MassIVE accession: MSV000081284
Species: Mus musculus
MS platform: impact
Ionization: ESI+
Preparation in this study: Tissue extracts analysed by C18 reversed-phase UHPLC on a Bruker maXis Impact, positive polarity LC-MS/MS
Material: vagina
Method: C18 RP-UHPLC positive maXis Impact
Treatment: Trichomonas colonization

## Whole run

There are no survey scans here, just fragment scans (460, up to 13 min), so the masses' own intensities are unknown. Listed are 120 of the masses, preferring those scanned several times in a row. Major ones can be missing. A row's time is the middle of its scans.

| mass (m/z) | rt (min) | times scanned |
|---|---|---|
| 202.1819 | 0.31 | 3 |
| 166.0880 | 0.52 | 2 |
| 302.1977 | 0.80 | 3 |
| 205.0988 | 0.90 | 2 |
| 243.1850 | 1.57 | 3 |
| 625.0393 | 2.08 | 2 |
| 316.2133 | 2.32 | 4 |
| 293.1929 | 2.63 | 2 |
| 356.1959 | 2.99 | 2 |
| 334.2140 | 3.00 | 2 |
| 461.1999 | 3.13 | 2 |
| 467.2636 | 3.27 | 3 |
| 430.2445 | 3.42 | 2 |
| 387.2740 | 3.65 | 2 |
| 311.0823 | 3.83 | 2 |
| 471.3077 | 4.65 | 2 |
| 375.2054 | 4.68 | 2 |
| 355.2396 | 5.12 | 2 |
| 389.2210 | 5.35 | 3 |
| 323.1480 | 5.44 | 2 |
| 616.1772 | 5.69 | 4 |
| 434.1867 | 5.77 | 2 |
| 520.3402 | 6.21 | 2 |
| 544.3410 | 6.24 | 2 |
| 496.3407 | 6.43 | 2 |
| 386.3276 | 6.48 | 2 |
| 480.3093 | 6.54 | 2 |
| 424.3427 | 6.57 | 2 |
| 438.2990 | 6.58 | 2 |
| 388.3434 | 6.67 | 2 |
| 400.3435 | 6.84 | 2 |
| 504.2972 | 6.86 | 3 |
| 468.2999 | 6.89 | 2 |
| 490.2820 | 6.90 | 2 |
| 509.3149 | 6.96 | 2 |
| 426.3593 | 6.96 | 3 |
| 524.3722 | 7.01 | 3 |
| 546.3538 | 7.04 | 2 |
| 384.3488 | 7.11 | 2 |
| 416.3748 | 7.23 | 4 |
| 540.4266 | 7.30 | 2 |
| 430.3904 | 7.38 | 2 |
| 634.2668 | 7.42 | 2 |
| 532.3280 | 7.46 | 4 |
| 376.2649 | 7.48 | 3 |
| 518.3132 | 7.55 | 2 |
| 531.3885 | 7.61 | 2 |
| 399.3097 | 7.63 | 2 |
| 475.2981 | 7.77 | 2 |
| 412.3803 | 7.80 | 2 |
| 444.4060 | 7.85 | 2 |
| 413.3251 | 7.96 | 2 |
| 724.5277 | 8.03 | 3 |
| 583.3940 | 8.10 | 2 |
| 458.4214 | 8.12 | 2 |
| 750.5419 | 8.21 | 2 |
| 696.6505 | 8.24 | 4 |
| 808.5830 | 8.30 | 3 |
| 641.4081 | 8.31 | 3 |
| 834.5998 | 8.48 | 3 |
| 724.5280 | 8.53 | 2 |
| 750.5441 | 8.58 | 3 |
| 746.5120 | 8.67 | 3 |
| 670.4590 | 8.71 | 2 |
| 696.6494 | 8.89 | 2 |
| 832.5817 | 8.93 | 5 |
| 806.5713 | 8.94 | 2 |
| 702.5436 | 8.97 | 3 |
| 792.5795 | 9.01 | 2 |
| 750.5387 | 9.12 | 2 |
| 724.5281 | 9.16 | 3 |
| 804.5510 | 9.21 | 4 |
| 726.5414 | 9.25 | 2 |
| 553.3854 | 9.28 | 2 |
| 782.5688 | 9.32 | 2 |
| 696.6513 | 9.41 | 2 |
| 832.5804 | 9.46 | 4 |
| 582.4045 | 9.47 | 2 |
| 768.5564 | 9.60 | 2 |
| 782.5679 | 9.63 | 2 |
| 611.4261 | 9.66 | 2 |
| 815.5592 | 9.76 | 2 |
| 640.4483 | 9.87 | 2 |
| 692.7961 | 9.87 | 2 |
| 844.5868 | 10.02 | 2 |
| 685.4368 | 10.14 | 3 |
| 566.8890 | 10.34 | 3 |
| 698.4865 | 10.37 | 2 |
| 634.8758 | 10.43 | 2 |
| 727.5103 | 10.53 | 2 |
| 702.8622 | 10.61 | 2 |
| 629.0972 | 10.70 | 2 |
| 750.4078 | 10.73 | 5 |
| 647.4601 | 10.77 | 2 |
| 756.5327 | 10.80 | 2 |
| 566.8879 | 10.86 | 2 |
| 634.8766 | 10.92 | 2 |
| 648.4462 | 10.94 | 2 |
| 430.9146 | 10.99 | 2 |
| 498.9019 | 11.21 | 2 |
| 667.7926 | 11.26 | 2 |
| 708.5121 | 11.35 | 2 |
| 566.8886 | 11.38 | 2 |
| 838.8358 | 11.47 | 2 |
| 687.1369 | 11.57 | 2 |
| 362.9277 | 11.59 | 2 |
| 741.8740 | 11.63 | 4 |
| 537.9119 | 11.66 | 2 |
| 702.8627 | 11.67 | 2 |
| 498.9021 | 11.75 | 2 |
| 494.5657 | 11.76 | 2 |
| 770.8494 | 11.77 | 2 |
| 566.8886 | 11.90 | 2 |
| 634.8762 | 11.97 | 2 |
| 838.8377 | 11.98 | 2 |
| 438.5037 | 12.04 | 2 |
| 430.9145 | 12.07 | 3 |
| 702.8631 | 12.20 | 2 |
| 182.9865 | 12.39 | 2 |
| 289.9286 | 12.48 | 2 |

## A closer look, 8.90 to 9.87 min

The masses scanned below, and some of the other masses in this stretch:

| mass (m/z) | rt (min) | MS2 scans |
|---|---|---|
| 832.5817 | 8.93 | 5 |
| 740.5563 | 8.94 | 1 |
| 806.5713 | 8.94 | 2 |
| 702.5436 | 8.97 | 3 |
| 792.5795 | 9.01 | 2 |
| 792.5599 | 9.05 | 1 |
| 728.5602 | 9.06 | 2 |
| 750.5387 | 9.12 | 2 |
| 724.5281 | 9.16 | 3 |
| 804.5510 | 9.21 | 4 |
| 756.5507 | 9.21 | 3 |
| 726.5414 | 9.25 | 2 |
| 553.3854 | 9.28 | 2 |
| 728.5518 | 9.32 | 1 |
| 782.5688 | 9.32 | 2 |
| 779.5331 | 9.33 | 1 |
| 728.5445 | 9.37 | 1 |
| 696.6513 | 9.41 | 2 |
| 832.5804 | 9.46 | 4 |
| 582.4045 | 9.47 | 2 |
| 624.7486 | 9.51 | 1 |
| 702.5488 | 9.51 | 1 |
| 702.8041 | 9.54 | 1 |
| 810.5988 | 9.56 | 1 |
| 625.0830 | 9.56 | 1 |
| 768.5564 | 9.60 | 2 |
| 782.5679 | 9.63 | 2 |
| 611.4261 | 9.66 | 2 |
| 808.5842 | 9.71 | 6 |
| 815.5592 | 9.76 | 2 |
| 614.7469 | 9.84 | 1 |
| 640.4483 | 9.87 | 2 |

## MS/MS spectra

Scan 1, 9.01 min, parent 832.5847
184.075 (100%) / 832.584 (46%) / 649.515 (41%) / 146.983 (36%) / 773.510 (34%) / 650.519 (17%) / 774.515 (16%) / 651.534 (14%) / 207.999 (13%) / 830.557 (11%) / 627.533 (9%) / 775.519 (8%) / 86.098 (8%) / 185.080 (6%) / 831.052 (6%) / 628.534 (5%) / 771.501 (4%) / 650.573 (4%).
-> Tentative composition C46H84NNaO8P+. Class: Glycerophospholipids.
Peaks:
- 832.584 C46H84NNaO8P+ (precursor)
- 773.510 C43H75NaO8P+ (loss of C3H9N)
- 146.983 C2H5NaO4P+
- 86.098 C5H12N+

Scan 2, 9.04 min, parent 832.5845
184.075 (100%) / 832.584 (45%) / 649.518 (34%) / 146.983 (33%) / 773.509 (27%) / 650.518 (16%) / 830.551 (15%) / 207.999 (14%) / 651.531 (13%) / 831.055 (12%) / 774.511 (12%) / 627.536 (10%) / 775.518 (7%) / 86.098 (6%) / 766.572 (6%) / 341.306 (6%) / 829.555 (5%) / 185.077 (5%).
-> Probably PC 40:7, C48H82NO8P, as [M+H]+. A better scan would help confirm this.
Peaks:
- 341.306 C21H41O3+
- 184.075 C5H15NO4P+
- 86.098 C5H12N+

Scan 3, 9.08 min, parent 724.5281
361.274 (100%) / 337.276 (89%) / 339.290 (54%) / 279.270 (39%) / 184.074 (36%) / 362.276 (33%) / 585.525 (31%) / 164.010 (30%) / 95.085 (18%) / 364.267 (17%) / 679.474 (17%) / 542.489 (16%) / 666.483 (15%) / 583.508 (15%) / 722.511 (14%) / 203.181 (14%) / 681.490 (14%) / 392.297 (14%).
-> Tentative composition C39H76NNaO7P+.
Peaks:
- 681.490 C37H71NaO7P+ (loss of C2H5N)
- 679.474 C37H69NaO7P+ (loss of C2H7N)
- 666.483 C36H70NNaO6P+ (loss of C3H6O)
- 164.010 C2H8NNaO4P+

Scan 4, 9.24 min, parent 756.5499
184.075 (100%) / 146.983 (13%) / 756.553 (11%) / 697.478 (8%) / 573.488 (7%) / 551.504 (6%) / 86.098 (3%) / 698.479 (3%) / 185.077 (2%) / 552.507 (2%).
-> Likely formula C42H78NO8P ([M+H]+, ion C42H79NO8P+). Class: Glycerophospholipids. A better scan would help confirm this.
Peaks:
- 184.075 C5H15NO4P+

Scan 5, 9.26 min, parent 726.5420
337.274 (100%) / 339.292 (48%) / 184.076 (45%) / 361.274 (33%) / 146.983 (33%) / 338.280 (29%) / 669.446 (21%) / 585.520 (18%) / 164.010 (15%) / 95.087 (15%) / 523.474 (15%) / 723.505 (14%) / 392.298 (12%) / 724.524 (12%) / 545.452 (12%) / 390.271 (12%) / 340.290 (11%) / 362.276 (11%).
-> Tentative composition C41H77NO7P+.
Peaks:
- 390.271 C23H36NO4+
- 340.290 C20H38NO3+
- 339.292 C21H39O3+
- 337.274 C21H37O3+
- 95.087 C7H11+

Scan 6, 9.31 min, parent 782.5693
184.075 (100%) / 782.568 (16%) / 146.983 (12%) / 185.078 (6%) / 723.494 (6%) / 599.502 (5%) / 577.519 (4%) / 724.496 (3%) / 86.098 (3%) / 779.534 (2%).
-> Tentative composition C42H82NNaO8P+.
Peaks:
- 782.568 C42H82NNaO8P+ (precursor)
- 723.494 C39H73NaO8P+ (loss of C3H9N)
- 146.983 C2H5NaO4P+

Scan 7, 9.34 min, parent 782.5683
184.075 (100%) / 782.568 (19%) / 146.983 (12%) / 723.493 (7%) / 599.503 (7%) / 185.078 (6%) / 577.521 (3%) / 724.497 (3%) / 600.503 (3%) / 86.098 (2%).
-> Tentative composition C42H82NNaO8P+.
Peaks:
- 782.568 C42H82NNaO8P+ (precursor)
- 723.493 C39H73NaO8P+ (loss of C3H9N)
- 146.983 C2H5NaO4P+

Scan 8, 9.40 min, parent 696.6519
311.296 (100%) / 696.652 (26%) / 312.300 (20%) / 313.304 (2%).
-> Tentative composition C43H86NO5+.
Peaks:
- 696.652 C43H86NO5+ (precursor)
- 311.296 C20H39O2+
Chance of each structure for C43H86NO5 [M]+:
- 2-hydroxyethyl-methyl-bis(2-octadecanoyloxyethyl)azanium, CCCCCCCCCCCCCCCCCC(=O)OCC[N+](C)(CCO)CCOC(=O)CCCCCCCCCCCCCCCCC: 48%
- something else: 52%

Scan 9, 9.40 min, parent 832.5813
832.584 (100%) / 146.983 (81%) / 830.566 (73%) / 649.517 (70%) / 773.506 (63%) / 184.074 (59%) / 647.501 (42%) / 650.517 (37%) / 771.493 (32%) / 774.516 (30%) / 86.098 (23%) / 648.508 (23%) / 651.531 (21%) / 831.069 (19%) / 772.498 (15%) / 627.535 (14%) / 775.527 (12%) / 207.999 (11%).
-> Tentative composition C48H83NO8P+. A better scan would help confirm this.

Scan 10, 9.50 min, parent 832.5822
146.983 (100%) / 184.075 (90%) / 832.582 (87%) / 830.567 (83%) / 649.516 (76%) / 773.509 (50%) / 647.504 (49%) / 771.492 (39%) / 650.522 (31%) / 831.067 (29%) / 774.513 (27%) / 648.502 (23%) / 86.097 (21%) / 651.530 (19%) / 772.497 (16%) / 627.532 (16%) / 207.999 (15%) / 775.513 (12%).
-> Neutral losses: C3H9N to 773.509. Small ions: 86.097 C5H12N+. Formula: undetermined. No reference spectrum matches.

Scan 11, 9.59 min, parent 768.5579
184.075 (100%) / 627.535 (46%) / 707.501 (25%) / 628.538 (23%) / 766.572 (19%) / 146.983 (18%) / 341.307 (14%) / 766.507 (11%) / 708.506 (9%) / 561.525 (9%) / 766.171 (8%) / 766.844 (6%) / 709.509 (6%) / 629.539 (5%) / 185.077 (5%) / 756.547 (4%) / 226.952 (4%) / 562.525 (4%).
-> Tentative composition C43H79NO8P+. Class: Glycerophospholipids. A better scan would help confirm this.
Peaks:
- 707.501 C41H72O7P+ (loss of C2H7NO)
- 341.307 C21H41O3+
- 184.075 C5H15NO4P+

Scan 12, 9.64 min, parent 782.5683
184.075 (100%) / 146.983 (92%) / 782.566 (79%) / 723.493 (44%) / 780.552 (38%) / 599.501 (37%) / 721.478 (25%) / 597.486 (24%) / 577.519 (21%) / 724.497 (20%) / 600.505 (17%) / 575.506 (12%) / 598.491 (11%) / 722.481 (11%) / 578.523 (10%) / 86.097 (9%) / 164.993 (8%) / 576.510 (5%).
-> Tentative composition C42H82NNaO8P+. Class: Glycerophospholipids.
Peaks:
- 782.566 C42H82NNaO8P+ (precursor)
- 164.993 C2H7NaO5P+
- 146.983 C2H5NaO4P+
- 86.097 C5H12N+

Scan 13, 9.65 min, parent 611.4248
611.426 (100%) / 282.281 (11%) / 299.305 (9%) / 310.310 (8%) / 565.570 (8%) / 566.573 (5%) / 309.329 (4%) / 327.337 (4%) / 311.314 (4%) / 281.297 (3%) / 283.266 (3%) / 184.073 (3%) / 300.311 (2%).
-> A weak lead: SM 28:5;O2, C33H59N2O6P, [M+H]+. A better scan would help confirm this.
Peaks:
- 611.426 C33H60N2O6P+ (precursor)
- 327.337 C20H43N2O+
- 309.329 C20H41N2+
- 299.305 C18H39N2O+
- 283.266 C18H35O2+
- 282.281 C18H36NO+
- 281.297 C18H37N2+

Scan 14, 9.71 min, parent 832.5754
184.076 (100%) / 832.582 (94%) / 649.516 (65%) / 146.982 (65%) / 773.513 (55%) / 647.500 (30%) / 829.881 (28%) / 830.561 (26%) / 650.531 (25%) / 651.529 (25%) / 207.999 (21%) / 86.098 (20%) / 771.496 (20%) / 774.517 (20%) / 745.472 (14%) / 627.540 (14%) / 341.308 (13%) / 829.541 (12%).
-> Tentative composition C46H84NNaO8P+. Class: Glycerophospholipids.
Peaks:
- 773.513 C43H75NaO8P+ (loss of C3H9N)
- 341.308 C21H41O3+
- 146.982 C2H5NaO4P+
- 86.098 C5H12N+

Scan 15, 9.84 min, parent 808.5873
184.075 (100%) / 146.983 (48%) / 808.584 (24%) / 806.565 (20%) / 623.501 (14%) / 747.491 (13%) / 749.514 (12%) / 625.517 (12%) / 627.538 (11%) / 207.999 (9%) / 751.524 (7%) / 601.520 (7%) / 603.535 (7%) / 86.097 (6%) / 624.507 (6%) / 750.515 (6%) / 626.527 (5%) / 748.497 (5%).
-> Neutral losses: C3H9N to 749.514. Small ions: 86.097 C5H12N+. Formula: undetermined. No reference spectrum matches.

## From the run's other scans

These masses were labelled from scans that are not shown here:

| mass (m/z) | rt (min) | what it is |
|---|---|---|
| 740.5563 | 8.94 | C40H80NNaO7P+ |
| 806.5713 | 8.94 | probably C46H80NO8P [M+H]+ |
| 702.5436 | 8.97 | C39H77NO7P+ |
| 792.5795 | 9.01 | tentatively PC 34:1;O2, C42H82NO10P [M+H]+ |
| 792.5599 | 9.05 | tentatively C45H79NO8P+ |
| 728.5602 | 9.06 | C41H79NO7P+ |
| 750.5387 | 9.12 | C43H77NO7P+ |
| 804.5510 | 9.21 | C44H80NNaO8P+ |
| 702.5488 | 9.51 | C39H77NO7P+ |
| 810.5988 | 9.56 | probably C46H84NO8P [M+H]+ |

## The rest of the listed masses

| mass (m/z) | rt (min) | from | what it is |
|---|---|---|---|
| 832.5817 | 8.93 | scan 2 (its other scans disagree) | likely PC 40:7, C48H82NO8P [M+H]+ |
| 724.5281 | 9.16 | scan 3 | tentatively C39H76NNaO7P+ |
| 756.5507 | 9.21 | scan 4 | probably C42H78NO8P [M+H]+ |
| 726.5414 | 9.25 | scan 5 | tentatively C41H77NO7P+ |
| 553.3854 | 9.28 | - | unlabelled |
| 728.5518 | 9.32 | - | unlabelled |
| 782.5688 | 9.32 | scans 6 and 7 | tentatively C42H82NNaO8P+ |
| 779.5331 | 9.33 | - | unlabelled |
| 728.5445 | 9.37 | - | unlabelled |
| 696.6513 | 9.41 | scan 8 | tentatively C43H86NO5+ |
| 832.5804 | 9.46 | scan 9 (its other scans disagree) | tentatively C48H83NO8P+ |
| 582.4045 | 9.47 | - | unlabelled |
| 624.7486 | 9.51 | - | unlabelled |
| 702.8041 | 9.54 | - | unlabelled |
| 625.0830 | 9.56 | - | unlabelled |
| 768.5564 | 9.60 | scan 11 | tentatively C43H79NO8P+ |
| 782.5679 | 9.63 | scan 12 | tentatively C42H82NNaO8P+ |
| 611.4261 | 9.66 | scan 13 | tentatively SM 28:5;O2, C33H59N2O6P [M+H]+ |
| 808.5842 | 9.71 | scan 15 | unlabelled |
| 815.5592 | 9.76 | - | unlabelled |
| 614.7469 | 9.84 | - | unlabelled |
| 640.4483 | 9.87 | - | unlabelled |